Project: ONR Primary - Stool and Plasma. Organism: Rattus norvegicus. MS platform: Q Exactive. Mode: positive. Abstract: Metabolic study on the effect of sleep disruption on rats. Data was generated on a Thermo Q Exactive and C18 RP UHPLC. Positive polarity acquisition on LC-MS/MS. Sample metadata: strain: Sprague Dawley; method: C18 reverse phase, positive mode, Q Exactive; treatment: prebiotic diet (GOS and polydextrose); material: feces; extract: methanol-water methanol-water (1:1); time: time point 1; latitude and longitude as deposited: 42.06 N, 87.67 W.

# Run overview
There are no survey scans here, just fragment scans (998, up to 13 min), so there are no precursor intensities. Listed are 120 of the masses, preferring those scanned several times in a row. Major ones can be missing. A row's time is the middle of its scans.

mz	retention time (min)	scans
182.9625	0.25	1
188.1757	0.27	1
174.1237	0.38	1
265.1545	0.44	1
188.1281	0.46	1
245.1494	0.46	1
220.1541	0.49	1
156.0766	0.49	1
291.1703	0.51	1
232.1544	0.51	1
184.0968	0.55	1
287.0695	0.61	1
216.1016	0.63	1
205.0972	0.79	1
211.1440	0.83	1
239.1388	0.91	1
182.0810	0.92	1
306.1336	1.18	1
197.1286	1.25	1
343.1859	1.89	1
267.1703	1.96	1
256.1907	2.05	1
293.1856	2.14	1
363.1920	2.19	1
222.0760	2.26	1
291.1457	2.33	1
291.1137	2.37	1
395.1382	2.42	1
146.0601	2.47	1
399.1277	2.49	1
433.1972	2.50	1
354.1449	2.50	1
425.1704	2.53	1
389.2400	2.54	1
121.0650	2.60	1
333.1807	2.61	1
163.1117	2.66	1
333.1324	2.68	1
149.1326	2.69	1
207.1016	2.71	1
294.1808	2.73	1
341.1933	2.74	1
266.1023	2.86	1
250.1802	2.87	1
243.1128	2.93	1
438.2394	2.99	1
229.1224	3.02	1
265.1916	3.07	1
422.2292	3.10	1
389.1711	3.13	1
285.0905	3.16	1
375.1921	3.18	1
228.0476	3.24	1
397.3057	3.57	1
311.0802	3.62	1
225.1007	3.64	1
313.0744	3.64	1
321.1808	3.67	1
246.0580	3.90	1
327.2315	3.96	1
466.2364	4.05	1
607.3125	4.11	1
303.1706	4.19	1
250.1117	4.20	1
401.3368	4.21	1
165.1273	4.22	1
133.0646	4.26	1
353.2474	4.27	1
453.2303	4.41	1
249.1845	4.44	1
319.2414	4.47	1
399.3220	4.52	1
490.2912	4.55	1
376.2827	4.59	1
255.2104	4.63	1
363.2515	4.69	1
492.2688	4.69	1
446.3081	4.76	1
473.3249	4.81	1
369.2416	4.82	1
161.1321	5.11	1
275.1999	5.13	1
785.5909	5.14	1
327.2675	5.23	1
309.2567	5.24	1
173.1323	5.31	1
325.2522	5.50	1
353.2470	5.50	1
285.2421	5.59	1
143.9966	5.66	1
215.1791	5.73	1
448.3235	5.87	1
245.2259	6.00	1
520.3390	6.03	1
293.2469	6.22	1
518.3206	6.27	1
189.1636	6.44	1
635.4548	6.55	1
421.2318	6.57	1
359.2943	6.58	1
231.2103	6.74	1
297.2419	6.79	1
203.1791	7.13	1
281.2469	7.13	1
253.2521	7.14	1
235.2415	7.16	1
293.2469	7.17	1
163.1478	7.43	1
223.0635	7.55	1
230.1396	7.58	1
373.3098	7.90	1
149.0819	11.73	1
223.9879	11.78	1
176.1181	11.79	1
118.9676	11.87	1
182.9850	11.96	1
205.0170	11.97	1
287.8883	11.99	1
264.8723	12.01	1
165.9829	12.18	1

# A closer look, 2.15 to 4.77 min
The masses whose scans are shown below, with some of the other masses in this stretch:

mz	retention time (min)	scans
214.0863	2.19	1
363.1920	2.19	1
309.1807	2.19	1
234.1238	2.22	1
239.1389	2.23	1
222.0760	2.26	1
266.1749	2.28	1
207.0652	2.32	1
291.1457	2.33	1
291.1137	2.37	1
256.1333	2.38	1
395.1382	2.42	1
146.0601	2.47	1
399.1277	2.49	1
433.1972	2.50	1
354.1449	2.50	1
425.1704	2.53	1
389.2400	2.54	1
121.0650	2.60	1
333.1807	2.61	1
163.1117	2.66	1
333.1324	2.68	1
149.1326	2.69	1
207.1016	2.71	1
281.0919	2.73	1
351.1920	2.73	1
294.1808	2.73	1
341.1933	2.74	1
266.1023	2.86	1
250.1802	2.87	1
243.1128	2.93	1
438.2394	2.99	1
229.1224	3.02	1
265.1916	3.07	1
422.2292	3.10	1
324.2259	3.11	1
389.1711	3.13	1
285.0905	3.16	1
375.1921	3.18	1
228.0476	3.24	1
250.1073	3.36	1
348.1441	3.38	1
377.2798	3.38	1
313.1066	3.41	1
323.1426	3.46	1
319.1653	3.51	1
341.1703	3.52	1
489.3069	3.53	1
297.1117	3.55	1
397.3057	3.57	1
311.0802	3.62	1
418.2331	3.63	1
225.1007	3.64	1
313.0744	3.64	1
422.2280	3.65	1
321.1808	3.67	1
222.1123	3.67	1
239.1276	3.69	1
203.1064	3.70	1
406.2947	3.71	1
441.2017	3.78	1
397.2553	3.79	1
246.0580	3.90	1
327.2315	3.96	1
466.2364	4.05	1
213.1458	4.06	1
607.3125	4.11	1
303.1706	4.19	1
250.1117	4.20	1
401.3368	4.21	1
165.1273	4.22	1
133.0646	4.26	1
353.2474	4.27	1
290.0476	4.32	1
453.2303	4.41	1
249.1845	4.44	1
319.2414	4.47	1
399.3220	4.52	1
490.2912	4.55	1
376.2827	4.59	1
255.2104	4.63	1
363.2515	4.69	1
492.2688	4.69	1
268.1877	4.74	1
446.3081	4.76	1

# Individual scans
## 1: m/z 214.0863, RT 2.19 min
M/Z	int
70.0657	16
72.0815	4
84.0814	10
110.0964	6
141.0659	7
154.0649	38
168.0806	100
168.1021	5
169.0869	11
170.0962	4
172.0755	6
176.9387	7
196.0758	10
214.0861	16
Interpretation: Ion C13H12NO2+, likely [M+H]+ of C13H11NO2; structure open. Estimated probability 0.70.
Peak assignments: 214.0861 C13H12NO2+ (precursor); 196.0758 C13H10NO+; 172.0755 C11H10NO+; 170.0962 C12H12N+; 168.0806 C12H10N+; 154.0649 C11H8N+

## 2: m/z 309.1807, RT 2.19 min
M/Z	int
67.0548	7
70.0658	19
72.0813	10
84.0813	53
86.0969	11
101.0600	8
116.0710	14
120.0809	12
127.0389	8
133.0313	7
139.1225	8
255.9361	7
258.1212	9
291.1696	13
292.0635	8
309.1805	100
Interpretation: Ion formula probably C16H25N2O4+. Estimated probability 0.67.
Peak assignments: 309.1805 C16H25N2O4+ (precursor); 291.1696 C16H23N2O3+; 139.1225 C8H15N2+; 127.0389 C6H7O3+; 120.0809 C8H10N+; 116.0710 C5H10NO2+; 101.0600 C5H9O2+; 86.0969 C5H12N+; 84.0813 C5H10N+; 72.0813 C4H10N+; 70.0658 C4H8N+; 67.0548 C5H7+

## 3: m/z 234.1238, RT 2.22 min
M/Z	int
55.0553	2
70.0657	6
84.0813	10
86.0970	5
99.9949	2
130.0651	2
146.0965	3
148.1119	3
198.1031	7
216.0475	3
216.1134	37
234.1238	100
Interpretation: Ion formula probably C12H16N3O2+. Estimated probability 0.62.
Peak assignments: 234.1238 C12H16N3O2+ (precursor); 216.1134 C12H14N3O+; 198.1031 C12H12N3+; 148.1119 C10H14N+; 146.0965 C10H12N+; 130.0651 C9H8N+; 86.0970 C5H12N+; 84.0813 C5H10N+; 70.0657 C4H8N+

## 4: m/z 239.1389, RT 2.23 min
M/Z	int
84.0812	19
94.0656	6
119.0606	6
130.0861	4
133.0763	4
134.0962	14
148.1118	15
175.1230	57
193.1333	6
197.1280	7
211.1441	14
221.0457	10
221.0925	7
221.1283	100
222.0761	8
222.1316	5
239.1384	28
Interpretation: Ion C12H19N2O3+, likely [M+H]+ of C12H18N2O3; structure open. Estimated probability 0.72. Class: Carboxylic acids and derivatives.
Peak assignments: 239.1384 C12H19N2O3+ (precursor); 221.1283 C12H17N2O2+; 211.1441 C11H19N2O2+; 197.1280 C10H17N2O2+; 193.1333 C11H17N2O+; 175.1230 C11H15N2+; 148.1118 C10H14N+; 134.0962 C9H12N+; 133.0763 C8H9N2+; 130.0861 C6H12NO2+; 119.0606 C7H7N2+; 94.0656 C6H8N+; 84.0812 C5H10N+

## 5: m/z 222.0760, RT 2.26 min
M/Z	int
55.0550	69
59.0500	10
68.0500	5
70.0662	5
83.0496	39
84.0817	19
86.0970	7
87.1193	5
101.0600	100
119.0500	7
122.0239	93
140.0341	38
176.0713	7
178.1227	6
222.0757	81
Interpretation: Ion formula C11H12NO4+; adduct and structure open. Another ion of the same compound would help confirm this. Estimated probability 0.91.
Peak assignments: 222.0757 C11H12NO4+ (precursor); 176.0713 C10H10NO2+; 140.0341 C6H6NO3+; 122.0239 C6H4NO2+; 119.0500 C8H7O+; 101.0600 C5H9O2+; 83.0496 C5H7O+; 70.0662 C4H8N+; 68.0500 C4H6N+; 59.0500 C3H7O+; 55.0550 C4H7+

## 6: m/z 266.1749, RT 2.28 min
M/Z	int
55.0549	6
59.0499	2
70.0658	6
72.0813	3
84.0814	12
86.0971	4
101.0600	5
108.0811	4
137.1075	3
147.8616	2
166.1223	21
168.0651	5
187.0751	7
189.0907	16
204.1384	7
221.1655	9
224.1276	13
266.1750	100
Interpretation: Ion formula C15H24NO3+; adduct and structure open. Estimated probability 0.96.
Peak assignments: 266.1750 C15H24NO3+ (precursor); 224.1276 C12H18NO3+; 204.1384 C13H18NO+; 189.0907 C12H13O2+; 168.0651 C8H10NO3+; 166.1223 C10H16NO+; 108.0811 C7H10N+; 101.0600 C5H9O2+; 86.0971 C5H12N+; 84.0814 C5H10N+; 72.0813 C4H10N+; 70.0658 C4H8N+; 59.0499 C3H7O+; 55.0549 C4H7+

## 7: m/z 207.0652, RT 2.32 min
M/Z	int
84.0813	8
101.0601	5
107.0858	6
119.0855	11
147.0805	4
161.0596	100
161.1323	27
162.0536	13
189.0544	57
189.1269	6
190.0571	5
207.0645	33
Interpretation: Ion C11H11O4+, likely [M+H]+ of C11H10O4; structure open. Estimated probability 0.78.
Peak assignments: 207.0645 C11H11O4+ (precursor); 189.0544 C11H9O3+; 161.0596 C10H9O2+; 119.0855 C9H11+; 107.0858 C8H11+

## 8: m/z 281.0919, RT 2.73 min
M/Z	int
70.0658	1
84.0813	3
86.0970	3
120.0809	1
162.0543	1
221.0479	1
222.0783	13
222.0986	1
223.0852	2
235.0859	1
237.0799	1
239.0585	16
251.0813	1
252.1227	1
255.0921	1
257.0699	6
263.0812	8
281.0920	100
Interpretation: Ion C16H13N2O3+, likely [M+H]+ of C16H12N2O3; structure open. Estimated probability 0.85.
Peak assignments: 281.0920 C16H13N2O3+ (precursor); 263.0812 C16H11N2O2+; 251.0813 C15H11N2O2+; 239.0585 C14H9NO3+•; 235.0859 C15H11N2O+; 222.0783 C14H10N2O+•; 162.0543 C9H8NO2+

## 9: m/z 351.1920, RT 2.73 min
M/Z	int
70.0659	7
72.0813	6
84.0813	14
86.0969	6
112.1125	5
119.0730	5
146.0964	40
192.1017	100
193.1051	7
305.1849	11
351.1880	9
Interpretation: Ion C18H27N2O5+, likely [M+H]+ of C18H26N2O5; structure open. Estimated probability 0.96. Class: Carboxylic acids and derivatives.
Peak assignments: 351.1880 C18H27N2O5+ (precursor); 192.1017 C11H14NO2+; 146.0964 C10H12N+; 112.1125 C7H14N+; 86.0969 C5H12N+; 84.0813 C5H10N+; 72.0813 C4H10N+; 70.0659 C4H8N+
Structure candidates for C18H26N2O5 [M+H]+, most likely first: CC(C)CC(NC(=O)C(C)NC(Cc1ccccc1)C(=O)O)C(=O)O (in silico) (7%); CCC(C)C(NC(=O)C(C)NC(Cc1ccccc1)C(=O)O)C(=O)O (in silico) (6%); none of these (87%)

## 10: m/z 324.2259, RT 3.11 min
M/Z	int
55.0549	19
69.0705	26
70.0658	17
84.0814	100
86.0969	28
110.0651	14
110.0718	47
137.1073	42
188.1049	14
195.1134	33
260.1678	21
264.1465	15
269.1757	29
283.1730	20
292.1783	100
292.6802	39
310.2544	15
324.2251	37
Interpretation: Fragments with one fitting formula: 86.0969 C5H12N+, 84.0814 C5H10N+, 70.0658 C4H8N+, 69.0705 C5H9+, 55.0549 C4H7+. Possible markers: 86.0969 (leucine or isoleucine immonium), 84.0814 (lysine or pipecolate immonium), 70.0658 (proline immonium).

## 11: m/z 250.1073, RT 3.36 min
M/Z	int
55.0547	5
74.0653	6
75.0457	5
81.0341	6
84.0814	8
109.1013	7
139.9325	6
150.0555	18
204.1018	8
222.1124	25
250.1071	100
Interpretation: Ion formula probably C13H16NO4+. Estimated probability 0.89.
Peak assignments: 250.1071 C13H16NO4+ (precursor); 222.1124 C12H16NO3+; 204.1018 C12H14NO2+; 150.0555 C8H8NO2+; 109.1013 C8H13+; 84.0814 C5H10N+; 81.0341 C5H5O+; 55.0547 C4H7+
Structure candidates for C13H15NO4 [M+H]+, most likely first: Erinacerin M, CC(=O)c1cn2c(cc1=O)COC(=O)C2C(C)C (30%); none of these (70%)

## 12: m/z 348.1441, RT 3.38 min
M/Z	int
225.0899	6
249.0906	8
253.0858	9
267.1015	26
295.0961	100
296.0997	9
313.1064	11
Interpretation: Ion formula C18H22NO6+; adduct and structure open. Estimated probability 0.99.
Peak assignments: 313.1064 C18H17O5+; 295.0961 C18H15O4+; 267.1015 C17H15O3+; 253.0858 C16H13O3+; 249.0906 C17H13O2+

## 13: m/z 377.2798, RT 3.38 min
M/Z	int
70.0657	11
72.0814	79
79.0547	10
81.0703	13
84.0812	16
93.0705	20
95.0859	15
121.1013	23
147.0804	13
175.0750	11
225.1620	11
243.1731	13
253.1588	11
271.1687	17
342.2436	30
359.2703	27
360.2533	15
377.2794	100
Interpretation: Ion C22H37N2O3+, likely [M+H]+ of C22H36N2O3; structure open. Estimated probability 0.91.
Peak assignments: 377.2794 C22H37N2O3+ (precursor); 360.2533 C22H34NO3+; 359.2703 C22H35N2O2+; 342.2436 C22H32NO2+; 175.0750 C11H11O2+; 147.0804 C10H11O+; 121.1013 C9H13+; 95.0859 C7H11+; 93.0705 C7H9+; 84.0812 C5H10N+; 81.0703 C6H9+; 79.0547 C6H7+; 72.0814 C4H10N+; 70.0657 C4H8N+

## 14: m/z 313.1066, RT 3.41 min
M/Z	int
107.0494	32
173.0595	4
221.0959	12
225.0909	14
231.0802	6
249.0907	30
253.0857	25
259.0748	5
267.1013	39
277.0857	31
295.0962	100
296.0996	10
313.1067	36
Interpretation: Ion C18H17O5+, likely [M+H]+ of C18H16O5; structure open. Estimated probability 0.86.
Peak assignments: 313.1067 C18H17O5+ (precursor); 295.0962 C18H15O4+; 277.0857 C18H13O3+; 267.1013 C17H15O3+; 259.0748 C18H11O2+; 253.0857 C16H13O3+; 249.0907 C17H13O2+; 231.0802 C17H11O+; 225.0909 C15H13O2+; 221.0959 C16H13O+; 173.0595 C11H9O2+; 107.0494 C7H7O+

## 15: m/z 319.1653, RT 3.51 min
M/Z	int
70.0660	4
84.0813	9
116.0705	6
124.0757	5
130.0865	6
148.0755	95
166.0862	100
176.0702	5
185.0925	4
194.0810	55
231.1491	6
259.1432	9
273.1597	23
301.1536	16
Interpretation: Ion C17H23N2O4+, likely [M+H]+ of C17H22N2O4; structure open. Estimated probability 0.94.
Peak assignments: 273.1597 C16H21N2O2+; 231.1491 C14H19N2O+; 194.0810 C10H12NO3+; 185.0925 C8H13N2O3+; 176.0702 C10H10NO2+; 166.0862 C9H12NO2+; 148.0755 C9H10NO+; 130.0865 C6H12NO2+; 124.0757 C7H10NO+; 116.0705 C5H10NO2+; 84.0813 C5H10N+; 70.0660 C4H8N+

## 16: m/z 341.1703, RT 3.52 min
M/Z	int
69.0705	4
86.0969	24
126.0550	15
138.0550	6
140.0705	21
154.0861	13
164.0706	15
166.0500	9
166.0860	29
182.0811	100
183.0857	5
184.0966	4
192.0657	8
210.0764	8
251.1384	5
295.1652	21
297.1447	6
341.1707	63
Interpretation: Ion formula C16H25N2O6+; adduct and structure open. Estimated probability 0.99. Class: Carboxylic acids and derivatives.
Peak assignments: 341.1707 C16H25N2O6+ (precursor); 297.1447 C14H21N2O5+; 295.1652 C15H23N2O4+; 251.1384 C13H19N2O3+; 210.0764 C10H12NO4+; 192.0657 C10H10NO3+; 184.0966 C9H14NO3+; 182.0811 C9H12NO3+; 166.0860 C9H12NO2+; 166.0500 C8H8NO3+; 164.0706 C9H10NO2+; 154.0861 C8H12NO2+; 140.0705 C7H10NO2+; 138.0550 C7H8NO2+; 126.0550 C6H8NO2+; 86.0969 C5H12N+; 69.0705 C5H9+

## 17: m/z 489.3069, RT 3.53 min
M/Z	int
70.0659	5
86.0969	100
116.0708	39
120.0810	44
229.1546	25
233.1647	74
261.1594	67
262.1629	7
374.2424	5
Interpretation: Ion C26H41N4O5+, likely [M+H]+ of C26H40N4O5; structure open. Estimated probability 0.99. Class: Polypeptides.
Peak assignments: 261.1594 C15H21N2O2+; 233.1647 C14H21N2O+; 229.1546 C11H21N2O3+; 120.0810 C8H10N+; 116.0708 C5H10NO2+; 86.0969 C5H12N+; 70.0659 C4H8N+
Structure candidates for C26H40N4O5 [M+H]+, most likely first: CCC(C)C(N)C(=O)NC(Cc1ccccc1)C(=O)NC(C(=O)N1CCCC1C(=O)O)C(C)CC (in silico) (9%); CCC(C)C(N)C(=O)NC(Cc1ccccc1)C(=O)NC(CC(C)C)C(=O)N1CCCC1C(=O)O (in silico) (3%); CCC(C)C(NC(=O)C(Cc1ccccc1)NC(=O)C(N)CC(C)C)C(=O)N1CCCC1C(=O)O (in silico) (3%); none of these (85%)

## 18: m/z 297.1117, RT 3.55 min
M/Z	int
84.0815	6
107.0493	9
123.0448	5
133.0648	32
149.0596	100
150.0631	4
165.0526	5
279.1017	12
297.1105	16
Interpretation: Ion formula C18H17O4+; adduct and structure open. Estimated probability 1.00.
Peak assignments: 297.1105 C18H17O4+ (precursor); 279.1017 C18H15O3+; 149.0596 C9H9O2+; 133.0648 C9H9O+; 123.0448 C7H7O2+; 107.0493 C7H7O+

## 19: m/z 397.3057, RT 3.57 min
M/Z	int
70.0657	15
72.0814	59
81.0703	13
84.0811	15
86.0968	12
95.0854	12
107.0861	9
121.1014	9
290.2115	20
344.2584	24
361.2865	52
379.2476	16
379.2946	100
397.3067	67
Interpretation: Ion C22H41N2O4+, likely [M+H]+ of C22H40N2O4; structure open. Estimated probability 0.86. Class: Fatty Acyls.
Peak assignments: 397.3067 C22H41N2O4+ (precursor); 379.2946 C22H39N2O3+; 361.2865 C22H37N2O2+; 344.2584 C22H34NO2+; 121.1014 C9H13+; 107.0861 C8H11+; 95.0854 C7H11+; 86.0968 C5H12N+; 84.0811 C5H10N+; 81.0703 C6H9+; 72.0814 C4H10N+; 70.0657 C4H8N+
Structure candidates for C22H40N2O4 [M+H]+, most likely first: CCCCCC(O)C=CC1C(O)CC(=O)C1CCCCC(=O)NCCCCN (in silico) (13%); none of these (87%)

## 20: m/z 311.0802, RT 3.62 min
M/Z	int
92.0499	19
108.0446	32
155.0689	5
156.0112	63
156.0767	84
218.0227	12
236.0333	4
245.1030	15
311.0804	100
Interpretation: Level 2: Sulfadimethoxine | C12H14N4O4S | [M+H]+ | COc1cc(NS(=O)(=O)c2ccc(N)cc2)nc(OC)n1 The spectrum does not separate it from Sulfadoxine (COc1ncnc(NS(=O)(=O)c2ccc(N)cc2)c1OC). Belongs to Benzenoids / Benzene and substituted derivatives.
Peak assignments: 311.0804 C12H15N4O4S+ (precursor); 245.1030 C12H13N4O2+; 218.0227 C6H8N3O4S+; 156.0767 C6H10N3O2+; 156.0112 C6H6NO2S+; 108.0446 C6H6NO+; 92.0499 C6H6N+

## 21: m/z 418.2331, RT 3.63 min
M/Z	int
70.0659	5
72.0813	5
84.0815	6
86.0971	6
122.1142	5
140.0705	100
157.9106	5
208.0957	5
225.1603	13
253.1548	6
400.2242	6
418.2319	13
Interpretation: Ion C22H32N3O5+, likely [M+H]+ of C22H31N3O5; structure open. Estimated probability 0.93.
Peak assignments: 418.2319 C22H32N3O5+ (precursor); 400.2242 C22H30N3O4+; 253.1548 C13H21N2O3+; 225.1603 C12H21N2O2+; 140.0705 C7H10NO2+; 86.0971 C5H12N+; 84.0815 C5H10N+; 72.0813 C4H10N+; 70.0659 C4H8N+
Structure candidates for C22H31N3O5 [M+H]+, most likely first: CCC(C)C(NC(=O)C1CCCN1C(C)=O)C(=O)NC(Cc1ccccc1)C(=O)O (in silico) (10%); CC(=O)N1CCCC1C(=O)NC(CC(C)C)C(=O)NC(Cc1ccccc1)C(=O)O (in silico) (4%); CC(=O)N1CCCC1C(=O)NC(Cc1ccccc1)C(=O)NC(CC(C)C)C(=O)O (3%); none of these (83%)

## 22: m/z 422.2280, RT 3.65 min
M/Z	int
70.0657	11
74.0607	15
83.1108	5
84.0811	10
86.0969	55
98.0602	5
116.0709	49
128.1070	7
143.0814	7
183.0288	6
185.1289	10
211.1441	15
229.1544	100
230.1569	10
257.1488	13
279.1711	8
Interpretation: Ion C21H32N3O6+, likely [M+H]+ of C21H31N3O6; structure open. Estimated probability 0.95. Class: Carboxylic acids and derivatives.
Peak assignments: 279.1711 C15H23N2O3+; 229.1544 C11H21N2O3+; 211.1441 C11H19N2O2+; 185.1289 C9H17N2O2+; 183.0288 C8H7O5+; 143.0814 C6H11N2O2+; 128.1070 C7H14NO+; 116.0709 C5H10NO2+; 98.0602 C5H8NO+; 86.0969 C5H12N+; 84.0811 C5H10N+; 74.0607 C3H8NO+; 70.0657 C4H8N+

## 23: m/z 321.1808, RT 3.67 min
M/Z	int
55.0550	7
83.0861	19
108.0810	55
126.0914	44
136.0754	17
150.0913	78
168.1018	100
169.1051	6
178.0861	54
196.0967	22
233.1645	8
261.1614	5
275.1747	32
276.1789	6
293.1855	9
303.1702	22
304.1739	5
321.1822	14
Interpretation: Ion C17H25N2O4+, likely [M+H]+ of C17H24N2O4; structure open. Estimated probability 0.92.
Peak assignments: 321.1822 C17H25N2O4+ (precursor); 303.1702 C17H23N2O3+; 293.1855 C16H25N2O3+; 275.1747 C16H23N2O2+; 233.1645 C14H21N2O+; 196.0967 C10H14NO3+; 178.0861 C10H12NO2+; 168.1018 C9H14NO2+; 150.0913 C9H12NO+; 136.0754 C8H10NO+; 126.0914 C7H12NO+; 108.0810 C7H10N+; 83.0861 C6H11+; 55.0550 C4H7+

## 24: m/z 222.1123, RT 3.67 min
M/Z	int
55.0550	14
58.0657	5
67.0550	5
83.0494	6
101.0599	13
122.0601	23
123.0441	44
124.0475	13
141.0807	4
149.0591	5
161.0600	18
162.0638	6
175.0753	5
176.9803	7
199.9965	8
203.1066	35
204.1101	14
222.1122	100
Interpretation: Ion formula C12H16NO3+; adduct and structure open. Estimated probability 0.98.
Peak assignments: 222.1122 C12H16NO3+ (precursor); 175.0753 C11H11O2+; 161.0600 C10H9O2+; 149.0591 C9H9O2+; 123.0441 C7H7O2+; 122.0601 C7H8NO+; 101.0599 C5H9O2+; 83.0494 C5H7O+; 67.0550 C5H7+; 58.0657 C3H8N+; 55.0550 C4H7+

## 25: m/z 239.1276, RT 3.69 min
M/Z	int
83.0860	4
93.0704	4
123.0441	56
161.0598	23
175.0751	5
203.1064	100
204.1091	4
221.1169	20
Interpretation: Ion C13H19O4+, likely [M+H]+ of C13H18O4; structure open. Estimated probability 0.94.
Peak assignments: 221.1169 C13H17O3+; 203.1064 C13H15O2+; 175.0751 C11H11O2+; 161.0598 C10H9O2+; 123.0441 C7H7O2+; 93.0704 C7H9+; 83.0860 C6H11+
Structure candidates for C13H18O4 [M+H]+, most likely first: 7-(3,5-dihydroxyphenyl)heptanoic acid, O=C(O)CCCCCCc1cc(O)cc(O)c1 (in silico) (19%); none of these (81%)

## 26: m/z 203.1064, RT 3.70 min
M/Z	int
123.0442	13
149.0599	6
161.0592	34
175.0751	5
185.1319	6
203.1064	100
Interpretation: Appears at about the same time as scan 25, and the two masses fit one molecule, C13H18O4, as [M+H]+ there and [M+H-2H2O]+ here. So this ion is probably C13H15O2+.
Peak assignments: 203.1064 C13H15O2+ (precursor); 175.0751 C11H11O2+; 161.0592 C10H9O2+; 149.0599 C9H9O2+; 123.0442 C7H7O2+

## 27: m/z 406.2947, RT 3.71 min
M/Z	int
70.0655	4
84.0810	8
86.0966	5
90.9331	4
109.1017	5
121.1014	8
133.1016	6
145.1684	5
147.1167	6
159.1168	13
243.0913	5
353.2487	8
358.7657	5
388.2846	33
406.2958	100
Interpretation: Ion formula C24H40NO4+; adduct and structure open. Estimated probability 0.93. Class: Steroids and steroid derivatives.
Peak assignments: 406.2958 C24H40NO4+ (precursor); 388.2846 C24H38NO3+; 353.2487 C24H33O2+; 159.1168 C12H15+; 147.1167 C11H15+; 133.1016 C10H13+; 121.1014 C9H13+; 109.1017 C8H13+; 86.0966 C5H12N+; 84.0810 C5H10N+; 70.0655 C4H8N+
Structure candidates for C24H39NO4 [M+H]+, most likely first: CC(CCC(=O)O)C1CCC2C3C(O)CC4CC(N)CCC4(C)C3CC(=O)C12C (12%); CC(CCC(=O)O)C1CCC2C3NC(=O)CC4CC(O)CCC4(C)C3CCC12C (10%); CC(CCC(N)=O)C1CCC2C3C(O)CC4CC(O)CCC4(C)C3CC(=O)C12C (7%); CC(CCC(=O)O)C1CCC2C(CC=O)C(C3(C)CCC(N)CC3=O)CCC12C (6%); CC(CCC(N)=O)C1CCC2C3C(=O)C(O)C4CC(O)CCC4(C)C3CCC12C (in silico) (4%); none of these (61%)

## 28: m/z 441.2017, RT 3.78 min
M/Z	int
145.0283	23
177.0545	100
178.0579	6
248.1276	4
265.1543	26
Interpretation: [M+H]+, C24H28N2O6, COc1cc(C=CC(=O)NCCCCNC(=O)C=Cc2ccc(O)c(OC)c2)ccc1O, Diferuloyl putrescine [level 2]. Belongs to Phenols.
Peak assignments: 265.1543 C14H21N2O3+ (piece *NCCCCNC(=O)C=Cc1ccc(O)c(OC)c1); 248.1276 C14H18NO3+ (piece *CCCCNC(=O)C=Cc1ccc(O)c(OC)c1); 177.0545 C10H9O3+ feruloyl acylium; 145.0283 C9H5O2+

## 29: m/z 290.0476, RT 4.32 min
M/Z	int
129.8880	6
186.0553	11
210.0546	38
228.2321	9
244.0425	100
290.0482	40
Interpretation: Ion formula probably C14H12NO4S+. Estimated probability 0.65.
Peak assignments: 290.0482 C14H12NO4S+ (precursor); 244.0425 C13H10NO2S+; 210.0546 C13H8NO2+; 186.0553 C11H8NO2+

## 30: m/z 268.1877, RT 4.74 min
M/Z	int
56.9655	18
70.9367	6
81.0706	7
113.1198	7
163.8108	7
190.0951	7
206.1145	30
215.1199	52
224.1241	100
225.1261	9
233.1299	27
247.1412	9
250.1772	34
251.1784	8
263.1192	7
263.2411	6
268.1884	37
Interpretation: Precursor loses H2O to 250.1772.

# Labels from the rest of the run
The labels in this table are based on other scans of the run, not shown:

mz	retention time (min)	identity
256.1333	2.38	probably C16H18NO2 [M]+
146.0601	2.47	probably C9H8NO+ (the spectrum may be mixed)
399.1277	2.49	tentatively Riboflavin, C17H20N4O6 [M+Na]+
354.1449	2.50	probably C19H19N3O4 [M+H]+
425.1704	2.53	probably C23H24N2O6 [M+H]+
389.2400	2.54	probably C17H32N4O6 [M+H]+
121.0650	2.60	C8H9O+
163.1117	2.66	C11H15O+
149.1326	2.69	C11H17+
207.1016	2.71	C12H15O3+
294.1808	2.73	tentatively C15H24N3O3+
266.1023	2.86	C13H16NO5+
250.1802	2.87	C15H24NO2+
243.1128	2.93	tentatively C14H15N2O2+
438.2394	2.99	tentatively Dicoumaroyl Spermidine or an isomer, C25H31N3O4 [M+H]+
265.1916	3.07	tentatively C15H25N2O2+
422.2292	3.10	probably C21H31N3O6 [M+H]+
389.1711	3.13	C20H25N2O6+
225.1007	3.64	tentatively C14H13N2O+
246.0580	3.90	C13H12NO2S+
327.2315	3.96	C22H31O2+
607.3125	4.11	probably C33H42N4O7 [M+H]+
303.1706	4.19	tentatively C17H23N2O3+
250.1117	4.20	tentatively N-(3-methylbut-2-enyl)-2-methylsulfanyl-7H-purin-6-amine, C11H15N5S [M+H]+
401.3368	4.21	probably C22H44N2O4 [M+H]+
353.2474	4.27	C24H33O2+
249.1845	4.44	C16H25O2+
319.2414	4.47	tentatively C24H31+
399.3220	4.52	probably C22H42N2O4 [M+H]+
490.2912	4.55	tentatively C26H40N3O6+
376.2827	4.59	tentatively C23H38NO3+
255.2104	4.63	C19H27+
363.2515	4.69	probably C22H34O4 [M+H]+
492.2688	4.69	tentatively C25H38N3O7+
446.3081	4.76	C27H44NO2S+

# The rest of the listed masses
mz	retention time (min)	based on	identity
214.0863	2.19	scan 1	probably C13H11NO2 [M+H]+
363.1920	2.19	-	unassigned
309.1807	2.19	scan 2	tentatively C16H25N2O4+
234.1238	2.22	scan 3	tentatively C12H16N3O2+
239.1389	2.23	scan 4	probably C12H18N2O3 [M+H]+
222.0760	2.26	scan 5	probably C11H12NO4+
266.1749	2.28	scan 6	C15H24NO3+
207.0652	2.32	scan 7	probably C11H10O4 [M+H]+
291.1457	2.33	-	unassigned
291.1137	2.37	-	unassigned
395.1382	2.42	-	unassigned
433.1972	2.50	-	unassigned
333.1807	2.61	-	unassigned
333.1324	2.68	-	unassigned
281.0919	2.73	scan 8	probably C16H12N2O3 [M+H]+
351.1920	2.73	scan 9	probably C18H26N2O5 [M+H]+
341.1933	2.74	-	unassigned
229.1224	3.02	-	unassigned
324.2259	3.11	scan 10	unassigned
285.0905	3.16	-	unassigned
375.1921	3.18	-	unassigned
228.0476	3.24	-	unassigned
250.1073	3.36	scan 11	tentatively C13H16NO4+
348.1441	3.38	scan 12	C18H22NO6+
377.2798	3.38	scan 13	probably C22H36N2O3 [M+H]+
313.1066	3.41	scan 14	probably C18H16O5 [M+H]+
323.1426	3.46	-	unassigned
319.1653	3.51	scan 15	probably C17H22N2O4 [M+H]+
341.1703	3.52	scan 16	C16H25N2O6+
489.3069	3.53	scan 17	probably C26H40N4O5 [M+H]+
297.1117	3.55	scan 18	C18H17O4+
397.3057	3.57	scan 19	probably C22H40N2O4 [M+H]+
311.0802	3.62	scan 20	putatively Sulfadimethoxine or an isomer, C12H14N4O4S [M+H]+, often an added standard
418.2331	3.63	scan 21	probably C22H31N3O5 [M+H]+
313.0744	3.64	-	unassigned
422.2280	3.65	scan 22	probably C21H31N3O6 [M+H]+
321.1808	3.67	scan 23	probably C17H24N2O4 [M+H]+
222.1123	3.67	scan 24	C12H16NO3+
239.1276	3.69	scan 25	probably C13H18O4 [M+H]+
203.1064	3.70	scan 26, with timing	probably [M+H-2H2O]+ of the molecule that gives 239.1276 (C13H18O4)
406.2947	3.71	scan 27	C24H40NO4+
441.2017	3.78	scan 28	putatively Diferuloyl putrescine, C24H28N2O6 [M+H]+
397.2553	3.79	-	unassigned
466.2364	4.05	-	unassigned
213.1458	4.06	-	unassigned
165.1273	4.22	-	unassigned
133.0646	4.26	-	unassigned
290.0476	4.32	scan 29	tentatively C14H12NO4S+
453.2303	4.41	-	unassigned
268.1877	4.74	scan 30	unassigned

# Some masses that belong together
- At 3.69 min, 2 masses probably come from one molecule, C13H18O4: 239.1276 [M+H]+ and 203.1064 [M+H-2H2O]+.